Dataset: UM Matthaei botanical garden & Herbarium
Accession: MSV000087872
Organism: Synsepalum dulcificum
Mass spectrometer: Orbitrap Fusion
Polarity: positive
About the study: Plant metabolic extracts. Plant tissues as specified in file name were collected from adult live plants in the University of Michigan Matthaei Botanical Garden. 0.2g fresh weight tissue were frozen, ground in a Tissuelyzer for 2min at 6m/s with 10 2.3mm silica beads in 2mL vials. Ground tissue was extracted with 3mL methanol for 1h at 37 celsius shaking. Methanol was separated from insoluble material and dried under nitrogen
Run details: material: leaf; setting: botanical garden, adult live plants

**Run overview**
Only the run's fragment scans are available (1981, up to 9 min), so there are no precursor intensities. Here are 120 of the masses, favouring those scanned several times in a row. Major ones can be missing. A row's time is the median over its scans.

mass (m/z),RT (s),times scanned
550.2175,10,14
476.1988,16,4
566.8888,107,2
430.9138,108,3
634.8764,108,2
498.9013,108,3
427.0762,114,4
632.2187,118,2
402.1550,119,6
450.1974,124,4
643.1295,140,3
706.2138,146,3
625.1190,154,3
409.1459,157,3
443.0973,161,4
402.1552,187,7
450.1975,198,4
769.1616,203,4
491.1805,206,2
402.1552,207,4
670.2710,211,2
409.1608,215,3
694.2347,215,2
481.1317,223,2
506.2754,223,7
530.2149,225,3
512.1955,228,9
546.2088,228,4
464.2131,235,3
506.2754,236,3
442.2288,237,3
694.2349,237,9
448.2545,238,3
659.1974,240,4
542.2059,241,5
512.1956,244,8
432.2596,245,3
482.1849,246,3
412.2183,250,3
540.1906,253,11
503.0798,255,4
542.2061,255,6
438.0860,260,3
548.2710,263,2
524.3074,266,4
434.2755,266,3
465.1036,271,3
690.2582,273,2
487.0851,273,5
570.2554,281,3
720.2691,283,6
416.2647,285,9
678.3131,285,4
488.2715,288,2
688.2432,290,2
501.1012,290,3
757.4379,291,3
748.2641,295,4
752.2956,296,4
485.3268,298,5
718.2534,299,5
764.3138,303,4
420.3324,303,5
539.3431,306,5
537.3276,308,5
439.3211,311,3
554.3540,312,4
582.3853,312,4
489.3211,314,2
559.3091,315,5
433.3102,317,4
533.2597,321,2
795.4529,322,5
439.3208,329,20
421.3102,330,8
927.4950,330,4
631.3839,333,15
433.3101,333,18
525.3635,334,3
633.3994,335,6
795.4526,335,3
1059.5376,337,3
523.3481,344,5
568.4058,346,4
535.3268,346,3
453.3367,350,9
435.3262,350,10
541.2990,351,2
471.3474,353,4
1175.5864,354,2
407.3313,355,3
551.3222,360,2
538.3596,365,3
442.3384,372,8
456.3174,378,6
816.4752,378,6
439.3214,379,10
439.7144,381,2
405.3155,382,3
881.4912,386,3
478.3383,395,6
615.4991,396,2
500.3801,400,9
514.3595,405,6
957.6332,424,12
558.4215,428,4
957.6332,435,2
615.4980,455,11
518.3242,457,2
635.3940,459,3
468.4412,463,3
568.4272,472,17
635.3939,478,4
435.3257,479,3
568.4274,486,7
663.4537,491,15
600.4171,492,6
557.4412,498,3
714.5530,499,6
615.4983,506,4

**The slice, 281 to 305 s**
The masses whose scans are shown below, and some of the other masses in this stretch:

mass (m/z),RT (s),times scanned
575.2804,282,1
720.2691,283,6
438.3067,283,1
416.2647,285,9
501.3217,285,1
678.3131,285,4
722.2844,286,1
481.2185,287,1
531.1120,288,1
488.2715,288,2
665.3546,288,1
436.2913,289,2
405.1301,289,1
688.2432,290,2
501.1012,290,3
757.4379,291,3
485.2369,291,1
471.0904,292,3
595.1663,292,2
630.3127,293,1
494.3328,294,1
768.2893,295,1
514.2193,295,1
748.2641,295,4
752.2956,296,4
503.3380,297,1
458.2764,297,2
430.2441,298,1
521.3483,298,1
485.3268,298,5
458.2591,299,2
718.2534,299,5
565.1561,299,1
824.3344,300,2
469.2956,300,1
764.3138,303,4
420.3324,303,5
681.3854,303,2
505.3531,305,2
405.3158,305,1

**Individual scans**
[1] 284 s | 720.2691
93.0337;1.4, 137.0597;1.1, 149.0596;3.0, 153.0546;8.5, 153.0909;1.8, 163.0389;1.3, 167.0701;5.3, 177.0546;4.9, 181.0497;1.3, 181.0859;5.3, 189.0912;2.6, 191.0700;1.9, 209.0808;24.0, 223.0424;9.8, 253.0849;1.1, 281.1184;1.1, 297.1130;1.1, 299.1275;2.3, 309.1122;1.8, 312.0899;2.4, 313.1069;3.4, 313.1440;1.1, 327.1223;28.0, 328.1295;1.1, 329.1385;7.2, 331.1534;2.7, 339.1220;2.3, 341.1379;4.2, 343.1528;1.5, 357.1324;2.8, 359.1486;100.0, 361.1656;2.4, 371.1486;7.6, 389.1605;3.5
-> Fragments with one fitting formula: 153.0546 C8H9O3+. Candidate ion formulas, none certain: C29H47NNaO18+, score 0.23. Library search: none.

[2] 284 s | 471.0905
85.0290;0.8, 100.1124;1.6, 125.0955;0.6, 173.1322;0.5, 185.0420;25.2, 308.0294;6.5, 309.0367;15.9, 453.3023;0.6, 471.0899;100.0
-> Likely Kaempferol-3-O-glucoside, O=c1c(OC2OC(CO)C(O)C(O)C2O)c(-c2ccc(O)cc2)oc2cc(O)cc(O)c12 or a close isomer (C21H20O11, [M+Na]+). Confidence 0.81. Likely class: Flavonoids.
Fragment ions: 185.0420 C6H10NaO5+; 308.0294 C15H9NaO6+•; 309.0367 C15H10NaO6+; 471.0899 C21H20NaO11+ precursor

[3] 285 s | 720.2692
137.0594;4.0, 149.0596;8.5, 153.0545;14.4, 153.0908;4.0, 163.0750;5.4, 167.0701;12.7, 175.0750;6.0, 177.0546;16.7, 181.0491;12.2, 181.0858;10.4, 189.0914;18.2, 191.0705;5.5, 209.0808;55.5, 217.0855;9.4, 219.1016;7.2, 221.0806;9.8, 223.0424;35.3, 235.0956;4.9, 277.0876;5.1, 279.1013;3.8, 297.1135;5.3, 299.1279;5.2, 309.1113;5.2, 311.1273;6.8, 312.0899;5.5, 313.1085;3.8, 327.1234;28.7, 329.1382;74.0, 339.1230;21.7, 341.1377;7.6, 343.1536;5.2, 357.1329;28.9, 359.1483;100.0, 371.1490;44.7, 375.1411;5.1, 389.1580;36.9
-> Fragments with one fitting formula: 153.0545 C8H9O3+. Candidate ion formulas, none certain: C29H47NNaO18+, score 0.23; C24H51NO21P+, score 0.09. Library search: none.

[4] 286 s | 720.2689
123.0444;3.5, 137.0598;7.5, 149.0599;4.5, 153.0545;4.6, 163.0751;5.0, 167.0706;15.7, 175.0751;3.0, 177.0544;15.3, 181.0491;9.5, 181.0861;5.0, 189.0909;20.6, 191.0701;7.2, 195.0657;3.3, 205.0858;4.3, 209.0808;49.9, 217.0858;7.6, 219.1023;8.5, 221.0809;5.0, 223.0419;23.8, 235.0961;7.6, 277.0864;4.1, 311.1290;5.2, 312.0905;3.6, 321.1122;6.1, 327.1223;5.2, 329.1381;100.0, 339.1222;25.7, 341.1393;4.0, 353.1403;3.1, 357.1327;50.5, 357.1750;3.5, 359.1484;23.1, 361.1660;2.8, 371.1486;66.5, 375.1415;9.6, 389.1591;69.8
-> Fragments with one fitting formula: 167.0706 C9H11O3+. Candidate ion formulas, none certain: C29H47NNaO18+, score 0.17; C24H51NO21P+, score 0.08. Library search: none.

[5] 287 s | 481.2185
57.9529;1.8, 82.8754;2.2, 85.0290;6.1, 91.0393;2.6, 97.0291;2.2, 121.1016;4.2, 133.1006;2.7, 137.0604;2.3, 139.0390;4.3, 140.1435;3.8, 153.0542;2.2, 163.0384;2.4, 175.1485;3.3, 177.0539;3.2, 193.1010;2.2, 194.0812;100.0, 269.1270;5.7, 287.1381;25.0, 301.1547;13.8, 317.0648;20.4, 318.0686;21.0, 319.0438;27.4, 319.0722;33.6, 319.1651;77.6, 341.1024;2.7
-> Precursor loses C6H10O5 to 319.1651, C6H12O6 to 301.1547. Fragments with one fitting formula: 85.0290 C4H5O2+. No confident formula. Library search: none.

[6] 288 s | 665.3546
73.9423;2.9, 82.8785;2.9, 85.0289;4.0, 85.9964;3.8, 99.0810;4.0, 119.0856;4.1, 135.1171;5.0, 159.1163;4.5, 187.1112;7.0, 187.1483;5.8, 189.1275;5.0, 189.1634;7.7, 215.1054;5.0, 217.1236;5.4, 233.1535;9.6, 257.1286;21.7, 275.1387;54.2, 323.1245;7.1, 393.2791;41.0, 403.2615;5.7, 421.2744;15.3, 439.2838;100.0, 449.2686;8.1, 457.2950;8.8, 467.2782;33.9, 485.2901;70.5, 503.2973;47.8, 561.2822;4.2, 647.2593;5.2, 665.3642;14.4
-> Ion C35H53O12+, likely [M+H]+ of C35H52O12; structure open. Confidence 0.77.
Fragment ions: 85.0289 C4H5O2+; 99.0810 C6H11O+; 119.0856 C9H11+; 135.1171 C10H15+; 159.1163 C12H15+; 187.1112 C13H15O+; 187.1483 C14H19+; 189.1275 C13H17O+; 189.1634 C14H21+; 233.1535 C15H21O2+; 393.2791 C27H37O2+; 421.2744 C28H37O3+; 439.2838 C28H39O4+; 457.2950 C28H41O5+; 467.2782 C29H39O5+; 485.2901 C29H41O6+

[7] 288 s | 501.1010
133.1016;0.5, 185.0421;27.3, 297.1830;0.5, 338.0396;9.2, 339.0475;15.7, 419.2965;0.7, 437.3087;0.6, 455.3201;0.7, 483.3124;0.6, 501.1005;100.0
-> [M+Na]+ of C22H22O12; a weak lead is Isorhamnetin-3-O-glucoside, COc1cc(-c2oc3cc(O)cc(O)c3c(=O)c2OC2OC(CO)C(O)C(O)C2O)ccc1O or something close to it. Confidence 0.65. Likely class: Flavonoids.
Fragment ions: 185.0421 C6H10NaO5+; 338.0396 C16H11NaO7+•; 339.0475 C16H12NaO7+; 501.1005 C22H22NaO12+ precursor

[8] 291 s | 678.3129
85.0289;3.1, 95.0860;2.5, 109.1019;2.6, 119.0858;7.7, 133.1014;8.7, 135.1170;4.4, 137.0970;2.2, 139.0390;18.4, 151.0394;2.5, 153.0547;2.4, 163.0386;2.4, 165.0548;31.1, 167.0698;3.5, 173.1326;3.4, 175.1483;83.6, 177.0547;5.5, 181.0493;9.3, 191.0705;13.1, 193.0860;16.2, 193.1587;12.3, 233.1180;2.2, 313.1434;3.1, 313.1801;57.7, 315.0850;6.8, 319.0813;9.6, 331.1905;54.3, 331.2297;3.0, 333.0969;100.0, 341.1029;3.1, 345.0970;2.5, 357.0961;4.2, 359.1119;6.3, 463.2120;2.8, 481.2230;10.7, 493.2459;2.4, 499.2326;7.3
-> Ion C34H48NO13+, likely [M+NH4]+ of C34H44O13; structure open. Confidence 0.98.
Fragment ions: 119.0858 C9H11+; 133.1014 C10H13+; 135.1170 C10H15+; 139.0390 C7H7O3+; 165.0548 C9H9O3+; 175.1483 C13H19+; 177.0547 C10H9O3+; 181.0493 C9H9O4+; 191.0705 C11H11O3+; 193.0860 C11H13O3+; 193.1587 C13H21O+; 313.1801 C20H25O3+; 319.0813 C16H15O7+; 331.1905 C20H27O4+; 333.0969 C17H17O7+; 357.0961 C19H17O7+; 359.1119 C19H19O7+; 481.2230 C28H33O7+; 499.2326 C28H35O8+

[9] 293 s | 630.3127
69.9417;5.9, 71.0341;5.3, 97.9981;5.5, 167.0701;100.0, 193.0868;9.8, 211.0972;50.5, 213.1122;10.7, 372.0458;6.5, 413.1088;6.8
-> Ion C30H48NO13+, likely [M+NH4]+ of C30H44O13; structure open. Confidence 0.98.
Fragment ions: 167.0701 C9H11O3+; 193.0868 C11H13O3+; 211.0972 C11H15O4+; 213.1122 C11H17O4+; 413.1088 C18H21O11+

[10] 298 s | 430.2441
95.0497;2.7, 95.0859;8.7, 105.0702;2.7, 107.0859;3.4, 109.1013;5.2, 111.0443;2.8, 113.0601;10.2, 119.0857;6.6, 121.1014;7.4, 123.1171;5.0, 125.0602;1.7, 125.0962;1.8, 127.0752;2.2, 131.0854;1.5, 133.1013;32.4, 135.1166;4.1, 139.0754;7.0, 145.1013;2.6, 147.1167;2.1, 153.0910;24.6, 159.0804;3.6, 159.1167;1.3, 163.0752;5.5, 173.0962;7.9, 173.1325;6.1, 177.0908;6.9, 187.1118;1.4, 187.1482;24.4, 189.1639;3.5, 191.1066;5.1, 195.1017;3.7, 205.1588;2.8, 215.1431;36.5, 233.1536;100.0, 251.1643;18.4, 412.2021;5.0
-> Ion C21H36NO8+, likely [M+NH4]+ of C21H32O8; structure open. Confidence 1.00. Likely class: Prenol lipids.
Fragment ions: 95.0859 C7H11+; 109.1013 C8H13+; 113.0601 C6H9O2+; 119.0857 C9H11+; 121.1014 C9H13+; 123.1171 C9H15+; 133.1013 C10H13+; 135.1166 C10H15+; 139.0754 C8H11O2+; 153.0910 C9H13O2+; 163.0752 C10H11O2+; 173.0962 C12H13O+; 173.1325 C13H17+; 177.0908 C11H13O2+; 187.1482 C14H19+; 191.1066 C12H15O2+; 215.1431 C15H19O+; 233.1536 C15H21O2+; 251.1643 C15H23O3+

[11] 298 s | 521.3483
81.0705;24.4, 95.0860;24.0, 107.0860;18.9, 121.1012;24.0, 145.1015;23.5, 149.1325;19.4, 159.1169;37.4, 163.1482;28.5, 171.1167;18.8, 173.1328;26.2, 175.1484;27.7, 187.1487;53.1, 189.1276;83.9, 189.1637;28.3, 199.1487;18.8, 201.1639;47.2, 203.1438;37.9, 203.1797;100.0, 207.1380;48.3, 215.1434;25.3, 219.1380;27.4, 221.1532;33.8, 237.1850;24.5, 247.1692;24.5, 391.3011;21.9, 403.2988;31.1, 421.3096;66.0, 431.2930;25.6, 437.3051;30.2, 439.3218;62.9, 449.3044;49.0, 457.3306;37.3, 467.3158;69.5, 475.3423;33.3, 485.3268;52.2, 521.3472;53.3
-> Ion C30H49O7+, likely [M+H]+ of C30H48O7; structure open. Confidence 0.84.
Fragment ions: 81.0705 C6H9+; 95.0860 C7H11+; 107.0860 C8H11+; 121.1012 C9H13+; 145.1015 C11H13+; 149.1325 C11H17+; 159.1169 C12H15+; 163.1482 C12H19+; 171.1167 C13H15+; 173.1328 C13H17+; 175.1484 C13H19+; 187.1487 C14H19+; 189.1276 C13H17O+; 189.1637 C14H21+; 199.1487 C15H19+; 201.1639 C15H21+; 203.1438 C14H19O+; 203.1797 C15H23+; 207.1380 C13H19O2+; 215.1434 C15H19O+; 219.1380 C14H19O2+; 221.1532 C14H21O2+; 237.1850 C15H25O2+; 247.1692 C16H23O2+; 391.3011 C28H39O+; 403.2988 C29H39O+; 421.3096 C29H41O2+; 437.3051 C29H41O3+; 439.3218 C29H43O3+; 449.3044 C30H41O3+; 457.3306 C29H45O4+; 467.3158 C30H43O4+; 475.3423 C29H47O5+; 485.3268 C30H45O5+; 521.3472 C30H49O7+ precursor
Candidates for C30H48O7 [M+H]+, with the chance of each: CC1CCC2(C(=O)O)CCC3(C)C(=CCC4C3(C)CC(O)C3(O)C(C)(CO)C(O)C(O)CC43C)C2C1C (0.07); Platicodigenin, CC1(C)CCC2(C(=O)O)C(O)CC3(C)C(=CCC4C5(C)CC(O)C(O)C(CO)(CO)C5CCC43C)C2C1 (0.07); CC1CCC2(C(=O)O)CCC3(C)C(=CCC4C5(C)CC(O)C(O)(O)C(C)(CO)C5CCC43C)C2C1(C)O (0.05); CC1CCC2(C(=O)O)CCC3(C)C(=CCC4C5(C)CC(O)C(O)C(C)(CO)C5CC(O)C43C)C2C1(C)O (0.04); CC1CCC2(C(=O)O)CCC3(C)C(=CCC4C5(C)C(O)C(O)C(O)C(C)(CO)C5CCC43C)C2C1(C)O (0.03); none of these (0.74)

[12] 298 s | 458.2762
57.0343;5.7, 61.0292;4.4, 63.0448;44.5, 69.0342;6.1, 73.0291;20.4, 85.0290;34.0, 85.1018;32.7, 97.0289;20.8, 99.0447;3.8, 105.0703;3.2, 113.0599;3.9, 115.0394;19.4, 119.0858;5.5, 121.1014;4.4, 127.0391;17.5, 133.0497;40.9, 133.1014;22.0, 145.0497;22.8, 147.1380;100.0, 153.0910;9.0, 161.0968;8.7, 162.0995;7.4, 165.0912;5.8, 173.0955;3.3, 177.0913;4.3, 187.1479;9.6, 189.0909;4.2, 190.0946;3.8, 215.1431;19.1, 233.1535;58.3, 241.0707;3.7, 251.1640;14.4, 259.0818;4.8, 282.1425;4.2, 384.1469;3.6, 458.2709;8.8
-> The ion is C23H40NO8+. A better scan would help confirm this. Confidence 0.96.
Fragment ions: 57.0343 C3H5O+; 61.0292 C2H5O2+; 63.0448 C2H7O2+; 69.0342 C4H5O+; 73.0291 C3H5O2+; 85.0290 C4H5O2+; 85.1018 C6H13+; 97.0289 C5H5O2+; 115.0394 C5H7O3+; 119.0858 C9H11+; 121.1014 C9H13+; 127.0391 C6H7O3+; 133.0497 C5H9O4+; 133.1014 C10H13+; 145.0497 C6H9O4+; 147.1380 C8H19O2+; 153.0910 C9H13O2+; 161.0968 C11H13O+; 165.0912 C10H13O2+; 177.0913 C11H13O2+; 187.1479 C14H19+; 189.0909 C12H13O2+; 215.1431 C15H19O+; 233.1535 C15H21O2+; 251.1640 C15H23O3+; 259.0818 C11H15O7+; 458.2709 C23H40NO8+ precursor

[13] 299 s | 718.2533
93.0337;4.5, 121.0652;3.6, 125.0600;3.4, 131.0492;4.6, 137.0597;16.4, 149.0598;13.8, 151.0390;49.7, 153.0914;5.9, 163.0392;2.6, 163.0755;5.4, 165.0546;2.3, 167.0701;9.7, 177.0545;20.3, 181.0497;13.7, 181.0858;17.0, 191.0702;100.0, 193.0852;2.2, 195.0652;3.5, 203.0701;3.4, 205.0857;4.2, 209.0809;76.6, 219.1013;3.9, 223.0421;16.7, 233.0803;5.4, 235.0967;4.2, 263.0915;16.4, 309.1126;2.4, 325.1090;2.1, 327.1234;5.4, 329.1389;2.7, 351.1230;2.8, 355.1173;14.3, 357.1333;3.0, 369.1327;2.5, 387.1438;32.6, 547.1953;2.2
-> Candidate ion formulas, none certain: C29H45NNaO18+, score 0.56. If right, neutral C29H45NO18, [M+Na]+. Under C29H45NNaO18+: assigned ions: 387.1438 C21H23O7+, 355.1173 C20H19O6+, 327.1234 C19H19O5+, 263.0915 C14H15O5+, 235.0967 C13H15O4+, 233.0803 C13H13O4+, 223.0421 C5H12NaO8+, 209.0809 C11H13O4+, 205.0857 C12H13O3+, 191.0702 C11H11O3+, 181.0858 C10H13O3+, 181.0497 C9H9O4+, 177.0545 C10H9O3+, 167.0701 C9H11O3+, 163.0755 C10H11O2+, 153.0914 C9H13O2+, 151.0390 C8H7O3+, 149.0598 C9H9O2+, 137.0597 C8H9O2+, 131.0492 C9H7O+, 93.0337 C6H5O+. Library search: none.

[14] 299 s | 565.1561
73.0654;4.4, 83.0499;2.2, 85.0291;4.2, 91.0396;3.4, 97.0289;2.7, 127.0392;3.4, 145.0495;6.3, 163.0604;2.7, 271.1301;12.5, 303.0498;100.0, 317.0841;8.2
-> Best ion formula, uncertain: C26H29O14+. Confidence 0.82. Likely class: Flavonoids.
Fragment ions: 73.0654 C4H9O+; 85.0291 C4H5O2+; 145.0495 C6H9O4+; 303.0498 C15H11O7+

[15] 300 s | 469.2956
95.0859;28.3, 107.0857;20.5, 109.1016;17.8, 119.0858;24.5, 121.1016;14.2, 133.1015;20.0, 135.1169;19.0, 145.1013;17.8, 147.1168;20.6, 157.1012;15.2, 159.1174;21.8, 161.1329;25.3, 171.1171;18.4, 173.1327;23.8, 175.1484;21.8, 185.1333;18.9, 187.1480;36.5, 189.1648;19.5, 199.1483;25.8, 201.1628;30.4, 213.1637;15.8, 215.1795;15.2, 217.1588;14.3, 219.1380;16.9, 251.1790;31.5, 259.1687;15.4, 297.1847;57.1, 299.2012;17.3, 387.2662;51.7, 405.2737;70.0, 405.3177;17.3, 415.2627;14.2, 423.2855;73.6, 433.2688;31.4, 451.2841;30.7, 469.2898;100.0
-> Precursor loses H2O to 451.2841, 3 H2O to 415.2627. Fragments with one fitting formula: 173.1327 C13H17+, 171.1171 C13H15+, 161.1329 C12H17+, 159.1174 C12H15+, 157.1012 C12H13+, 147.1168 C11H15+, 145.1013 C11H13+, 135.1169 C10H15+, 133.1015 C10H13+, 121.1016 C9H13+, 119.0858 C9H11+, 109.1016 C8H13+, 107.0857 C8H11+, 95.0859 C7H11+. No confident formula. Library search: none.

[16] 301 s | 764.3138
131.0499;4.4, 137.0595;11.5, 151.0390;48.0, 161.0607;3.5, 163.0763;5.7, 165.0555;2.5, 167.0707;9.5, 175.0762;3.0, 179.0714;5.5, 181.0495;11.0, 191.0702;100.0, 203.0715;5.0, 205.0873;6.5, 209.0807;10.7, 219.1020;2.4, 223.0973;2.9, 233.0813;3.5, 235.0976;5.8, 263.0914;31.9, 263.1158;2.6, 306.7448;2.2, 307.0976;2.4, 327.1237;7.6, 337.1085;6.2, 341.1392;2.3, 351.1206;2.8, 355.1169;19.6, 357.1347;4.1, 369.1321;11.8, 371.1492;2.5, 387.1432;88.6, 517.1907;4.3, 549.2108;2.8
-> [M+NH4]+ of C37H46O16; a weak lead is COc1cc(C2OC(c3cc(OC)c(OC(CO)C(O)c4ccc(OC5OC(CO)C(O)C(O)C5O)c(OC)c4)c(OC)c3)C3COCC23)ccc1O or something close to it. Confidence 0.52. Likely class: Lignan glycosides.
Fragment ions: 131.0499 C9H7O+; 137.0595 C8H9O2+; 151.0390 C8H7O3+; 163.0763 C10H11O2+; 167.0707 C9H11O3+; 179.0714 C10H11O3+; 181.0495 C9H9O4+; 191.0702 C11H11O3+; 203.0715 C12H11O3+; 209.0807 C11H13O4+; 235.0976 C13H15O4+; 263.0914 C14H15O5+; 327.1237 C19H19O5+; 337.1085 C20H17O5+; 355.1169 C20H19O6+; 357.1347 C20H21O6+; 387.1432 C21H23O7+; 517.1907 C23H33O13+

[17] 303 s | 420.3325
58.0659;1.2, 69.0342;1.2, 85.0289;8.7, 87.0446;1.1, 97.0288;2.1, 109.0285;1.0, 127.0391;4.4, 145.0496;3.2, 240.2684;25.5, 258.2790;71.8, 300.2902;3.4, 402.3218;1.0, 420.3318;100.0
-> Ion C22H46NO6+, likely [M+H]+ of C22H45NO6; structure open. Confidence 0.75.
Fragment ions: 85.0289 C4H5O2+; 127.0391 C6H7O3+; 145.0496 C6H9O4+; 240.2684 C16H34N+; 258.2790 C16H36NO+; 300.2902 C18H38NO2+; 420.3318 C22H46NO6+ precursor
Candidates, with the chance of each: CCCCCCCCCCCCCCNCCOC1OC(CO)C(O)C(O)C1O as [M+H]+ (in silico) (0.13); CCCCCCCCCCCC[N+](C)(C)CCOC1OC(CO)C(O)C(O)C1O as [M]+ (0.04); none of these (0.83)

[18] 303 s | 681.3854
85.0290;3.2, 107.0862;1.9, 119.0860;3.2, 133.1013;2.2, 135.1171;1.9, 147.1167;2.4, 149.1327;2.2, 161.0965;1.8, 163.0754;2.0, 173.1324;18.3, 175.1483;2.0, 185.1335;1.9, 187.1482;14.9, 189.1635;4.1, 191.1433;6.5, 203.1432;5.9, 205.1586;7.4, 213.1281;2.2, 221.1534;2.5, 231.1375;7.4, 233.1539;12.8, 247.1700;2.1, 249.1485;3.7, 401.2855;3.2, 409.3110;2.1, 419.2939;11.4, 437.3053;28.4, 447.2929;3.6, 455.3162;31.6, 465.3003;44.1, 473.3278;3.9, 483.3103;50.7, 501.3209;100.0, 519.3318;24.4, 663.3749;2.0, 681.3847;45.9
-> [M+H]+ of C36H56O12; a weak lead is CC1(C)CCC2(C(=O)OC3OC(CO)C(O)C(O)C3O)CCC3(C)C(=CC(=O)C4C5(C)CC(O)C(O)C(C)(CO)C5CCC43C)C2C1O or something close to it. Confidence 0.50.
Fragment ions: 173.1324 C13H17+; 187.1482 C14H19+; 189.1635 C14H21+; 191.1433 C13H19O+; 203.1432 C14H19O+; 205.1586 C14H21O+; 231.1375 C15H19O2+; 233.1539 C15H21O2+; 437.3053 C29H41O3+; 455.3162 C29H43O4+; 483.3103 C30H43O5+; 501.3209 C30H45O6+; 519.3318 C30H47O7+; 681.3847 C36H57O12+ precursor
Candidates for C36H56O12 [M+H]+, with the chance of each: CC1(C)CCC2(C(=O)OC3OC(CO)C(O)C(O)C3O)CCC3(C)C(=CC(=O)C4C5(C)CC(O)C(O)C(C)(CO)C5CCC43C)C2C1O (0.28); Suavissimoside R1, CC1CCC2(C(=O)OC3OC(CO)C(O)C(O)C3O)CCC3(C)C(=CCC4C5(C)CC(O)C(O)C(C)(C(=O)O)C5CCC43C)C2C1(C)O (0.04); none of these (0.68)

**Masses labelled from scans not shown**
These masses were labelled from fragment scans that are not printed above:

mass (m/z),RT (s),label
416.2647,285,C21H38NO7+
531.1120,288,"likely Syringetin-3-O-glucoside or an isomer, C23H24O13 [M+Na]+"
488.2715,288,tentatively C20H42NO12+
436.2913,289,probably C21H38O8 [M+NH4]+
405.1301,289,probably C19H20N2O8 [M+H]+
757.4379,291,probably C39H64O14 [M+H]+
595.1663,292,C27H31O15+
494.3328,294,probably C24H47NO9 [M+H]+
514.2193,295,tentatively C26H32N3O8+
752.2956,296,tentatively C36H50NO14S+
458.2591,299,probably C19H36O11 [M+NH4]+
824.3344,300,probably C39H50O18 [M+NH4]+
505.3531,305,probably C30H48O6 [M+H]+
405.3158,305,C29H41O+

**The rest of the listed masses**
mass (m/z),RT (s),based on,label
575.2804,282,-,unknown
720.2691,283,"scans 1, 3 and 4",unknown
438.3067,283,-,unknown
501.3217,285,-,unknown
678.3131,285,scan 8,probably C34H44O13 [M+NH4]+
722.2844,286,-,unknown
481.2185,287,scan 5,unknown
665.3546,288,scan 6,probably C35H52O12 [M+H]+
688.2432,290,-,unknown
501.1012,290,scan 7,"tentatively Isorhamnetin-3-O-glucoside or an isomer, C22H22O12 [M+Na]+"
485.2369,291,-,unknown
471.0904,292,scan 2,"likely Kaempferol-3-O-glucoside or an isomer, C21H20O11 [M+Na]+"
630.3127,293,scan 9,probably C30H44O13 [M+NH4]+
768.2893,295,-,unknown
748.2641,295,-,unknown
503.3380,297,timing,probably [M+H-H2O]+ of the molecule that gives 521.3483 (C30H48O7)
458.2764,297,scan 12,probably C23H40NO8+
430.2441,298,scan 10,probably C21H32O8 [M+NH4]+
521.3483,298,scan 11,probably C30H48O7 [M+H]+
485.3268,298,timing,probably [M+H-2H2O]+ of the molecule that gives 521.3483 (C30H48O7)
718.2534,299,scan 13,unknown
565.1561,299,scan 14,tentatively C26H29O14+
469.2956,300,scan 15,unknown
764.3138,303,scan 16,"tentatively COc1cc(C2OC(c3cc(OC)c(OC(CO)C(O)c4ccc(OC5OC(CO)C(O)C(O)C5O)c(OC)c4)c(OC)c3)C3COCC23)ccc1O or an isomer, C37H46O16 [M+NH4]+"
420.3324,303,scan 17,probably C22H45NO6 [M+H]+
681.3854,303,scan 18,"tentatively CC1(C)CCC2(C(=O)OC3OC(CO)C(O)C(O)C3O)CCC3(C)C(=CC(=O)C4C5(C)CC(O)C(O)C(C)(CO)C5CCC43C)C2C1O or an isomer, C36H56O12 [M+H]+"

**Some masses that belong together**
- At 298 s, 3 masses probably come from one molecule, C30H48O7: 521.3483 [M+H]+, 503.3380 [M+H-H2O]+ and 485.3268 [M+H-2H2O]+.